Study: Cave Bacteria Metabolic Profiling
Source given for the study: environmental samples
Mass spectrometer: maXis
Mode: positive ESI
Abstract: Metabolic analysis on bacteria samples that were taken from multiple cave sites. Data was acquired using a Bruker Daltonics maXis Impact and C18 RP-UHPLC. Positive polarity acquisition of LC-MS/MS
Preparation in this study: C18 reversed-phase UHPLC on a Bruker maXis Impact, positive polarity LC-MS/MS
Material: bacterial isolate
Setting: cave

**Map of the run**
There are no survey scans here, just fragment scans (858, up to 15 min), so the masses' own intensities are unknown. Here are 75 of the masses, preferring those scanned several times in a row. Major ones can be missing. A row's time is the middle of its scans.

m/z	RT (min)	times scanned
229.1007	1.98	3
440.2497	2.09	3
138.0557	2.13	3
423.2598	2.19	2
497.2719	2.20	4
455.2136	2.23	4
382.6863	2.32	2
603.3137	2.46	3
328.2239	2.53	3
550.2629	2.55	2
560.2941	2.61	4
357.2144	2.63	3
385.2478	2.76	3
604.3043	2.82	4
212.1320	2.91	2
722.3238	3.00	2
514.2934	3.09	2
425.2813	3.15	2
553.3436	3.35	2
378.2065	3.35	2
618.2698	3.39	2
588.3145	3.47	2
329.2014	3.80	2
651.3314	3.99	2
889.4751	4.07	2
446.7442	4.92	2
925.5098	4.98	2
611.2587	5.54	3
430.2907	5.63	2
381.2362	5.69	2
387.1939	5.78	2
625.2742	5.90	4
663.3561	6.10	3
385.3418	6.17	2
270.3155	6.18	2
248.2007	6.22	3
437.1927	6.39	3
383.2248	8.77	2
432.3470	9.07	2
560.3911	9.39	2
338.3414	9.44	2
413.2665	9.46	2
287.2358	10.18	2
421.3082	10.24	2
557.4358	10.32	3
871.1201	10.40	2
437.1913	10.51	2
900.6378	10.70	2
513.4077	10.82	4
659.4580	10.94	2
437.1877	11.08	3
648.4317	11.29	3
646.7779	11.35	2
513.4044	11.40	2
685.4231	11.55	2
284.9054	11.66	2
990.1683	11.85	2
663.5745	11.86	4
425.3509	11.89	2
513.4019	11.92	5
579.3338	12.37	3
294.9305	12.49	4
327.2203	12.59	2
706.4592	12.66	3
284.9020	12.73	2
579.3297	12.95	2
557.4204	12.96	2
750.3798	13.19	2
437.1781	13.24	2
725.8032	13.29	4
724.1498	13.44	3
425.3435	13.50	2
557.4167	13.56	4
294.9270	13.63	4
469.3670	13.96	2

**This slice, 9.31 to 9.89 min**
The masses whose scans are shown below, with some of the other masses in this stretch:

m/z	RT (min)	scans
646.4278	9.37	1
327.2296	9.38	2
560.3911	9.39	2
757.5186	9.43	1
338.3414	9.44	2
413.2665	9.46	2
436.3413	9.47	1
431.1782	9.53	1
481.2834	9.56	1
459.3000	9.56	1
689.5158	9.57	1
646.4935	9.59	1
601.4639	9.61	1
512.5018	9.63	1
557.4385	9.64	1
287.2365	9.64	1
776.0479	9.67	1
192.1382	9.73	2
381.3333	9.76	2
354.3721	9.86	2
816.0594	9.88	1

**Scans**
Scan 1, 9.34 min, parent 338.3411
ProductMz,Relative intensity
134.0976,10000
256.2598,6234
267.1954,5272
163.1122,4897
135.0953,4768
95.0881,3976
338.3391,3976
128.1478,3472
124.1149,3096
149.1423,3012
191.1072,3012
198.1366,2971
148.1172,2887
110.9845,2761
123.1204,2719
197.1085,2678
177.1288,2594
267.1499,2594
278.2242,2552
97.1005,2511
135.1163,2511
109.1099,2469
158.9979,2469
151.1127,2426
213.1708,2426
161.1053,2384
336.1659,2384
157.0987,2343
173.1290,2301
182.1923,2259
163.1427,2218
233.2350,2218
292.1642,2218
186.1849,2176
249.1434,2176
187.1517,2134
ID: Composition C22H44NO+; not identified further. A better scan would help confirm this. Some main peaks are unassigned, so the spectrum may be mixed.

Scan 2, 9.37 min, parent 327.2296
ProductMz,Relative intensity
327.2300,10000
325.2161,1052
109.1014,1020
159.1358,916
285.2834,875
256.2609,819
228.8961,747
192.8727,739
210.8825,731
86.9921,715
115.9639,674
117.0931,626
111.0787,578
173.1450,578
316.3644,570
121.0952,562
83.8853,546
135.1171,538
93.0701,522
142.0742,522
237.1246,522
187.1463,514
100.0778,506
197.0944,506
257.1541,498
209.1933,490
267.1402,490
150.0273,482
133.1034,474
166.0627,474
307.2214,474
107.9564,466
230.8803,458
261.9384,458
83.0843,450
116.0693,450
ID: Best ion formula, uncertain: C20H32NaO2+. Another ion of the same compound would help confirm this.

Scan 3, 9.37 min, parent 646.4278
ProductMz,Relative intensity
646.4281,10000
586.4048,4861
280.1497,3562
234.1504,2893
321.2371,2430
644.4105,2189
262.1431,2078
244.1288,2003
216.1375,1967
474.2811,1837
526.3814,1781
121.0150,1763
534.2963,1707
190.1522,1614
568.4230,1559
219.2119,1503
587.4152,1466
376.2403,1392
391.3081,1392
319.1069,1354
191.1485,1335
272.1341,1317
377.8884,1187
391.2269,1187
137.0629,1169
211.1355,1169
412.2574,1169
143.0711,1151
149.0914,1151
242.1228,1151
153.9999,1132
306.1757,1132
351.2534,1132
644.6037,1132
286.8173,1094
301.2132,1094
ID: Best ion formula, uncertain: C35H61NNaO8+. A better scan would help confirm this. Confidence 0.75.
Assigned peaks: m/z 121.0150 C3H5O5+; m/z 143.0711 C7H11O3+; m/z 153.9999 C2H4NO7+; m/z 219.2119 C16H27+; m/z 234.1504 C14H20NO2+; m/z 242.1228 C8H20NO7+; m/z 272.1341 C9H22NO8+; m/z 280.1497 C13H23NNaO4+; m/z 321.2371 C18H34NaO3+; m/z 391.2269 C17H36NaO8+; m/z 391.3081 C21H43O6+; m/z 474.2811 C25H41NNaO6+; m/z 526.3814 C31H53NNaO4+; m/z 586.4048 C33H57NNaO6+ loss of C2H4O2; m/z 646.4281 C35H61NNaO8+ (precursor)

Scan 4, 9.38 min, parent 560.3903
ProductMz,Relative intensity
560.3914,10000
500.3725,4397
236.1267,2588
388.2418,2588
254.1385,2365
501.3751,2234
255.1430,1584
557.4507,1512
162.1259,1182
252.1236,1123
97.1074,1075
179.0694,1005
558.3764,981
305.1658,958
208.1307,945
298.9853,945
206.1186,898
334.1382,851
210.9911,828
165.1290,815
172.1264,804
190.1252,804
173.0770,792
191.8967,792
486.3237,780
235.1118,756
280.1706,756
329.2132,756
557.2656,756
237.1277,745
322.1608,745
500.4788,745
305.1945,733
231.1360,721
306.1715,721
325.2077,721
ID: Best ion formula, uncertain: C31H55NNaO6+. A better scan would help confirm this. Confidence 0.72.
Assigned peaks: m/z 162.1259 C9H17NNa+; m/z 165.1290 C11H17O+; m/z 173.0770 C6H14NaO4+; m/z 206.1186 C12H16NO2+; m/z 208.1307 C10H19NNaO2+; m/z 305.1945 C15H29O6+; m/z 306.1715 C17H24NO4+; m/z 322.1608 C15H25NNaO5+; m/z 388.2418 C21H35NNaO4+; m/z 486.3237 C27H45NNaO5+ loss of C4H10O; m/z 500.3725 C29H51NNaO4+ loss of C2H4O2; m/z 560.3914 C31H55NNaO6+ (precursor)

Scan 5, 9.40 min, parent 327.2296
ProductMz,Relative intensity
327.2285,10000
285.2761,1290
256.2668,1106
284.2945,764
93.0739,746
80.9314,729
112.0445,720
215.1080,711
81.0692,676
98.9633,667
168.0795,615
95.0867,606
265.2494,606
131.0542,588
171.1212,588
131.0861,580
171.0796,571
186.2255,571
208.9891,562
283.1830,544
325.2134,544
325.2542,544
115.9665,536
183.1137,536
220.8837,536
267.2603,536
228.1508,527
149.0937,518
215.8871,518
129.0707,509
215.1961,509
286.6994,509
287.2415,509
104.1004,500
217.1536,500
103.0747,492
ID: Best ion formula, uncertain: C20H32NaO2+. Another ion of the same compound would help confirm this.

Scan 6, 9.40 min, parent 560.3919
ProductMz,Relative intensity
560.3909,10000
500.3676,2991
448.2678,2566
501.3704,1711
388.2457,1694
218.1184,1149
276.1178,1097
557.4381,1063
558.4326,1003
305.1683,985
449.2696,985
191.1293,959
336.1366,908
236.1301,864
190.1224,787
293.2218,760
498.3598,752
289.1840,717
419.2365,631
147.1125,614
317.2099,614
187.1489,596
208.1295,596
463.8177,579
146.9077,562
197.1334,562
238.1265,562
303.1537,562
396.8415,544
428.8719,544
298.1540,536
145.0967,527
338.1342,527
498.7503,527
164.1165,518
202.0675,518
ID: Ion C31H55NNaO6+, likely [M+Na]+ of C31H55NO6; structure open. A better scan would help confirm this. Confidence 0.78.
Assigned peaks: m/z 187.1489 C14H19+; m/z 191.1293 C9H19O4+; m/z 197.1334 C15H17+; m/z 208.1295 C10H19NNaO2+; m/z 218.1184 C13H16NO2+; m/z 236.1301 C13H18NO3+; m/z 238.1265 C9H20NO6+; m/z 276.1178 C13H19NNaO4+; m/z 303.1537 C16H24NaO4+; m/z 388.2457 C21H35NNaO4+; m/z 419.2365 C22H36NaO6+; m/z 448.2678 C23H39NNaO6+; m/z 500.3676 C29H51NNaO4+ loss of C2H4O2; m/z 560.3909 C31H55NNaO6+ (precursor)

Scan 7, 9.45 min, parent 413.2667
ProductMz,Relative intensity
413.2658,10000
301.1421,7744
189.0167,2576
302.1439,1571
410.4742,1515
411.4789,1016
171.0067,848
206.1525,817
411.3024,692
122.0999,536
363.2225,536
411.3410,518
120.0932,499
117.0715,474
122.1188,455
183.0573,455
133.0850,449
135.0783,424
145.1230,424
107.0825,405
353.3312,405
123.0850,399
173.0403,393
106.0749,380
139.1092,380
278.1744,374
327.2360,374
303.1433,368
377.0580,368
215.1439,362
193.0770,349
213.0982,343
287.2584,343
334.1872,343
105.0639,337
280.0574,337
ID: Tentatively Diisooctyl phthalate, CC(C)CCCCCOC(=O)c1ccccc1C(=O)OCCCCCC(C)C or a related isomer (C24H38O4, [M+Na]+). Confidence 0.55. Likely class: Benzene and substituted derivatives.
Assigned peaks: m/z 117.0715 C9H9+; m/z 135.0783 C7H12NaO+; m/z 139.1092 C7H16NaO+; m/z 145.1230 C8H17O2+; m/z 215.1439 C15H19O+; m/z 287.2584 C17H35O3+; m/z 301.1421 C16H22NaO4+; m/z 327.2360 C22H31O2+; m/z 413.2658 C24H38NaO4+ (precursor)

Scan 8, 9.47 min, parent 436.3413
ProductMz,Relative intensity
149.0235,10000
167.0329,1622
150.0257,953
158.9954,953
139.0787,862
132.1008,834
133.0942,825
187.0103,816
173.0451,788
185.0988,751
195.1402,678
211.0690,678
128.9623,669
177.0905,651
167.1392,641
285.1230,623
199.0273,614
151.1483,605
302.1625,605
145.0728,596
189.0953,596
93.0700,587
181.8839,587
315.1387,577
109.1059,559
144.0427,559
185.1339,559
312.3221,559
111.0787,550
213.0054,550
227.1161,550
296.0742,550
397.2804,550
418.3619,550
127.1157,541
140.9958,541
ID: Best ion formula, uncertain: C26H46NO4+. Confidence 0.64. Likely class: Benzene and substituted derivatives.
Assigned peaks: m/z 93.0700 C7H9+; m/z 111.0787 C7H11O+; m/z 149.0235 C8H5O3+; m/z 151.1483 C11H19+; m/z 167.0329 C8H7O4+; m/z 177.0905 C11H13O2+; m/z 185.1339 C14H17+; m/z 195.1402 C12H19O2+
Structure candidates for C26H42O4 [M+NH4]+, most likely first: Dinonyl phthalate, CCCCCCCCCOC(=O)c1ccccc1C(=O)OCCCCCCCCC (0.14); Octyl decyl phthalate, CCCCCCCCCCOC(=O)c1ccccc1C(=O)OCCCCCCCC (0.06); 2-octadecoxycarbonylbenzoic acid, CCCCCCCCCCCCCCCCCCOC(=O)c1ccccc1C(=O)O (0.05); none of these (0.75)

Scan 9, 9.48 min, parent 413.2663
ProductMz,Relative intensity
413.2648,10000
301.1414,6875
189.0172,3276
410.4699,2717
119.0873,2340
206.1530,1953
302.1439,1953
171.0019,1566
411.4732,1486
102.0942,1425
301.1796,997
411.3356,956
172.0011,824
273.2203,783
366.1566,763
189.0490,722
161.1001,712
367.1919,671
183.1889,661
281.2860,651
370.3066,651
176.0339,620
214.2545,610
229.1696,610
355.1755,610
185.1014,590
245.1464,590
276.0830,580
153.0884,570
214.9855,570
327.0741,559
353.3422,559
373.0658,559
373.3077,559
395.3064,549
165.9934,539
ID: Tentatively Diisooctyl phthalate, CC(C)CCCCCOC(=O)c1ccccc1C(=O)OCCCCCC(C)C or a related isomer (C24H38O4, [M+Na]+).

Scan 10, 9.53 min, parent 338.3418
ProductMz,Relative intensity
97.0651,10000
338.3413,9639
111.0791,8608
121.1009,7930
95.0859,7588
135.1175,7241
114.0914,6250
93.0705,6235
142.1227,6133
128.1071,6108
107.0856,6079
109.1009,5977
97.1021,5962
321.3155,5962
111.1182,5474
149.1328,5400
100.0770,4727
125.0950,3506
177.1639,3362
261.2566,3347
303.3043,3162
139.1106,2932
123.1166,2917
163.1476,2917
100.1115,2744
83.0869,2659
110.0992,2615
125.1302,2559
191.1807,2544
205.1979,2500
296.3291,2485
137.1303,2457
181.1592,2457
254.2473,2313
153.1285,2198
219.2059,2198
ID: Ion C22H44NO+, likely [M+H]+ of C22H43NO; structure open. Confidence 0.97.
Assigned peaks: m/z 83.0869 C6H11+; m/z 93.0705 C7H9+; m/z 95.0859 C7H11+; m/z 97.0651 C6H9O+; m/z 97.1021 C7H13+; m/z 100.0770 C5H10NO+; m/z 100.1115 C6H14N+; m/z 107.0856 C8H11+; m/z 109.1009 C8H13+; m/z 111.0791 C7H11O+; m/z 111.1182 C8H15+; m/z 114.0914 C6H12NO+; m/z 121.1009 C9H13+; m/z 123.1166 C9H15+; m/z 125.0950 C8H13O+; m/z 128.1071 C7H14NO+; m/z 135.1175 C10H15+; m/z 139.1106 C9H15O+; m/z 142.1227 C8H16NO+; m/z 149.1328 C11H17+; m/z 153.1285 C10H17O+; m/z 163.1476 C12H19+; m/z 177.1639 C13H21+; m/z 181.1592 C12H21O+; m/z 254.2473 C16H32NO+ loss of C6H12; m/z 261.2566 C19H33+; m/z 296.3291 C20H42N+ loss of C2H2O; m/z 303.3043 C22H39+ loss of H2O + NH3; m/z 321.3155 C22H41O+ loss of NH3; m/z 338.3413 C22H44NO+ (precursor)

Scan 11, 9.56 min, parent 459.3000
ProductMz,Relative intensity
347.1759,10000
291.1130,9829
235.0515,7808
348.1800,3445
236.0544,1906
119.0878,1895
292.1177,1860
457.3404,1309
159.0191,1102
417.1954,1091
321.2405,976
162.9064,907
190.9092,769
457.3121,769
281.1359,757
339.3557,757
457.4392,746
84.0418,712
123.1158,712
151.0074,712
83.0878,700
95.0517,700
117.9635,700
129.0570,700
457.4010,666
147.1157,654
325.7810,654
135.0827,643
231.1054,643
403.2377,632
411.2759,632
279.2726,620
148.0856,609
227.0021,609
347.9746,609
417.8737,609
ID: Ion C28H44O3P+, likely [M+H]+ of C28H43O3P; structure open. Confidence 0.84. Likely class: Benzene and substituted derivatives. A better scan would help confirm this.
Assigned peaks: m/z 123.1158 C9H15+; m/z 147.1157 C11H15+; m/z 159.0191 C6H8O3P+; m/z 235.0515 C12H12O3P+; m/z 291.1130 C16H20O3P+; m/z 347.1759 C20H28O3P+; m/z 403.2377 C24H36O3P+ loss of C4H8
Structure candidates for C28H43O3P [M+H]+, most likely first: bis(2,4-ditert-butylphenyl) hydrogen phosphite, CC(C)(C)c1ccc(OP(O)Oc2ccc(C(C)(C)C)cc2C(C)(C)C)c(C(C)(C)C)c1 (0.40); bis(3,5-ditert-butylphenyl) hydrogen phosphite, CC(C)(C)c1cc(OP(O)Oc2cc(C(C)(C)C)cc(C(C)(C)C)c2)cc(C(C)(C)C)c1 (0.03); bis(3,4-ditert-butylphenyl) hydrogen phosphite, CC(C)(C)c1ccc(OP(O)Oc2ccc(C(C)(C)C)c(C(C)(C)C)c2)cc1C(C)(C)C (0.03); none of these (0.54)

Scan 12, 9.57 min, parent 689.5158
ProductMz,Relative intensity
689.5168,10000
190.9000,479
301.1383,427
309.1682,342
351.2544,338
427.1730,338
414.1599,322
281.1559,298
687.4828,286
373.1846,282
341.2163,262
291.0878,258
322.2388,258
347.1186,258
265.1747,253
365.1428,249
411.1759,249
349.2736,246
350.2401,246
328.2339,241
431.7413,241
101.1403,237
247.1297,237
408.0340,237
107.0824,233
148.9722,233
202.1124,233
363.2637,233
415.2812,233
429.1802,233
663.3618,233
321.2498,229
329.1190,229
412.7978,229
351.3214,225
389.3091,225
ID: Best ion formula, uncertain: C38H74O8P+. A better scan would help confirm this.

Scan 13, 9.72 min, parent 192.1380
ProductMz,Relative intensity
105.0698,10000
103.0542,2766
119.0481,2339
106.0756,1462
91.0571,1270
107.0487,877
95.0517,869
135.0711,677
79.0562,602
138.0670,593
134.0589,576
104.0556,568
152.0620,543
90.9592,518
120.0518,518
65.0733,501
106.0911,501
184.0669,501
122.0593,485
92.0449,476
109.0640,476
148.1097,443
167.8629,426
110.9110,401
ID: Composition C12H18NO+; not identified further. A better scan would help confirm this. Confidence 0.98.
Assigned peaks: m/z 103.0542 C8H7+ loss of C4H11NO; m/z 105.0698 C8H9+ loss of C4H9NO; m/z 107.0487 C7H7O+ loss of C5H11N; m/z 109.0640 C7H9O+ loss of C5H9N; m/z 119.0481 C8H7O+ loss of C4H11N; m/z 122.0593 C7H8NO+ loss of C5H10; m/z 134.0589 C8H8NO+ loss of C4H10

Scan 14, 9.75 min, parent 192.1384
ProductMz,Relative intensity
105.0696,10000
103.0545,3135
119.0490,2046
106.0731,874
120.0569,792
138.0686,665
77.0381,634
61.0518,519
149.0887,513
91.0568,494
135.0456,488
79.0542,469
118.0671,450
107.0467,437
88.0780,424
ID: Composition C12H18NO+; not identified further. Confidence 1.00.
Assigned peaks: m/z 77.0381 C6H5+; m/z 79.0542 C6H7+; m/z 103.0545 C8H7+ loss of C4H11NO; m/z 105.0696 C8H9+ loss of C4H9NO; m/z 118.0671 C8H8N+ loss of C4H10O; m/z 119.0490 C8H7O+ loss of C4H11N

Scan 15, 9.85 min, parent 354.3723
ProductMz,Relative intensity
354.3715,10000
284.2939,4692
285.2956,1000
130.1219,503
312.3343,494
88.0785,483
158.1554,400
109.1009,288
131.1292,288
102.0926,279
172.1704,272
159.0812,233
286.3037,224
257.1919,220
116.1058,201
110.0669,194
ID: Likely amylamine-C18:0, CCCCCCCCCCCCCCCCCC(=O)NCCCCC or a close isomer (C23H47NO, [M+H]+). Confidence 0.75.
Assigned peaks: m/z 102.0926 C5H12NO+; m/z 109.1009 C8H13+; m/z 116.1058 C6H14NO+; m/z 130.1219 C7H16NO+; m/z 158.1554 C9H20NO+; m/z 172.1704 C10H22NO+; m/z 284.2939 C18H38NO+ loss of C5H10; m/z 354.3715 C23H48NO+ (precursor)
Structure candidates for C23H47NO [M+H]+, most likely first: amylamine-C18:0, CCCCCCCCCCCCCCCCCC(=O)NCCCCC (0.10); N-(3-methylbutyl)octadecanamide, CCCCCCCCCCCCCCCCCC(=O)NCCC(C)C (0.09); N-undecyldodecanamide, CCCCCCCCCCCNC(=O)CCCCCCCCCCC (0.06); none of these (0.75)

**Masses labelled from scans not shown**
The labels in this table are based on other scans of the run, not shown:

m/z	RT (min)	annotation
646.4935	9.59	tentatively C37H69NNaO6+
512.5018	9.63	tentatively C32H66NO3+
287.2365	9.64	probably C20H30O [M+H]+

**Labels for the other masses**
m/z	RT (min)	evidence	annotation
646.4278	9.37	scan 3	tentatively C35H61NNaO8+
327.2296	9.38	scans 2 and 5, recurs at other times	tentatively C20H32NaO2+ (perhaps background, or a peak's tail)
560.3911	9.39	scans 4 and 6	probably C31H55NO6 [M+Na]+
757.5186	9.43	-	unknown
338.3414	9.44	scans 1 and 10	probably C22H43NO [M+H]+
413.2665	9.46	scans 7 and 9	tentatively Diisooctyl phthalate or an isomer, C24H38O4 [M+Na]+, usually a lab contaminant
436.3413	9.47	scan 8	tentatively C26H46NO4+
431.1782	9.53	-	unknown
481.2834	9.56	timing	probably [M+Na]+ of the molecule that gives 459.3000 (C28H43O3P)
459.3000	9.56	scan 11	probably C28H43O3P [M+H]+
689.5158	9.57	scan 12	tentatively C38H74O8P+
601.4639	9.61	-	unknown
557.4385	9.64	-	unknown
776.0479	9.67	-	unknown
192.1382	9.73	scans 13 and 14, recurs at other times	probably C12H18NO+ (perhaps background, or a peak's tail)
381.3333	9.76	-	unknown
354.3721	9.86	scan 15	likely amylamine-C18:0 or an isomer, C23H47NO [M+H]+
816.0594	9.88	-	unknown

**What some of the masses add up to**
- At 9.56 min, 2 masses probably come from one molecule, C28H43O3P: 459.3000 [M+H]+ and 481.2834 [M+Na]+.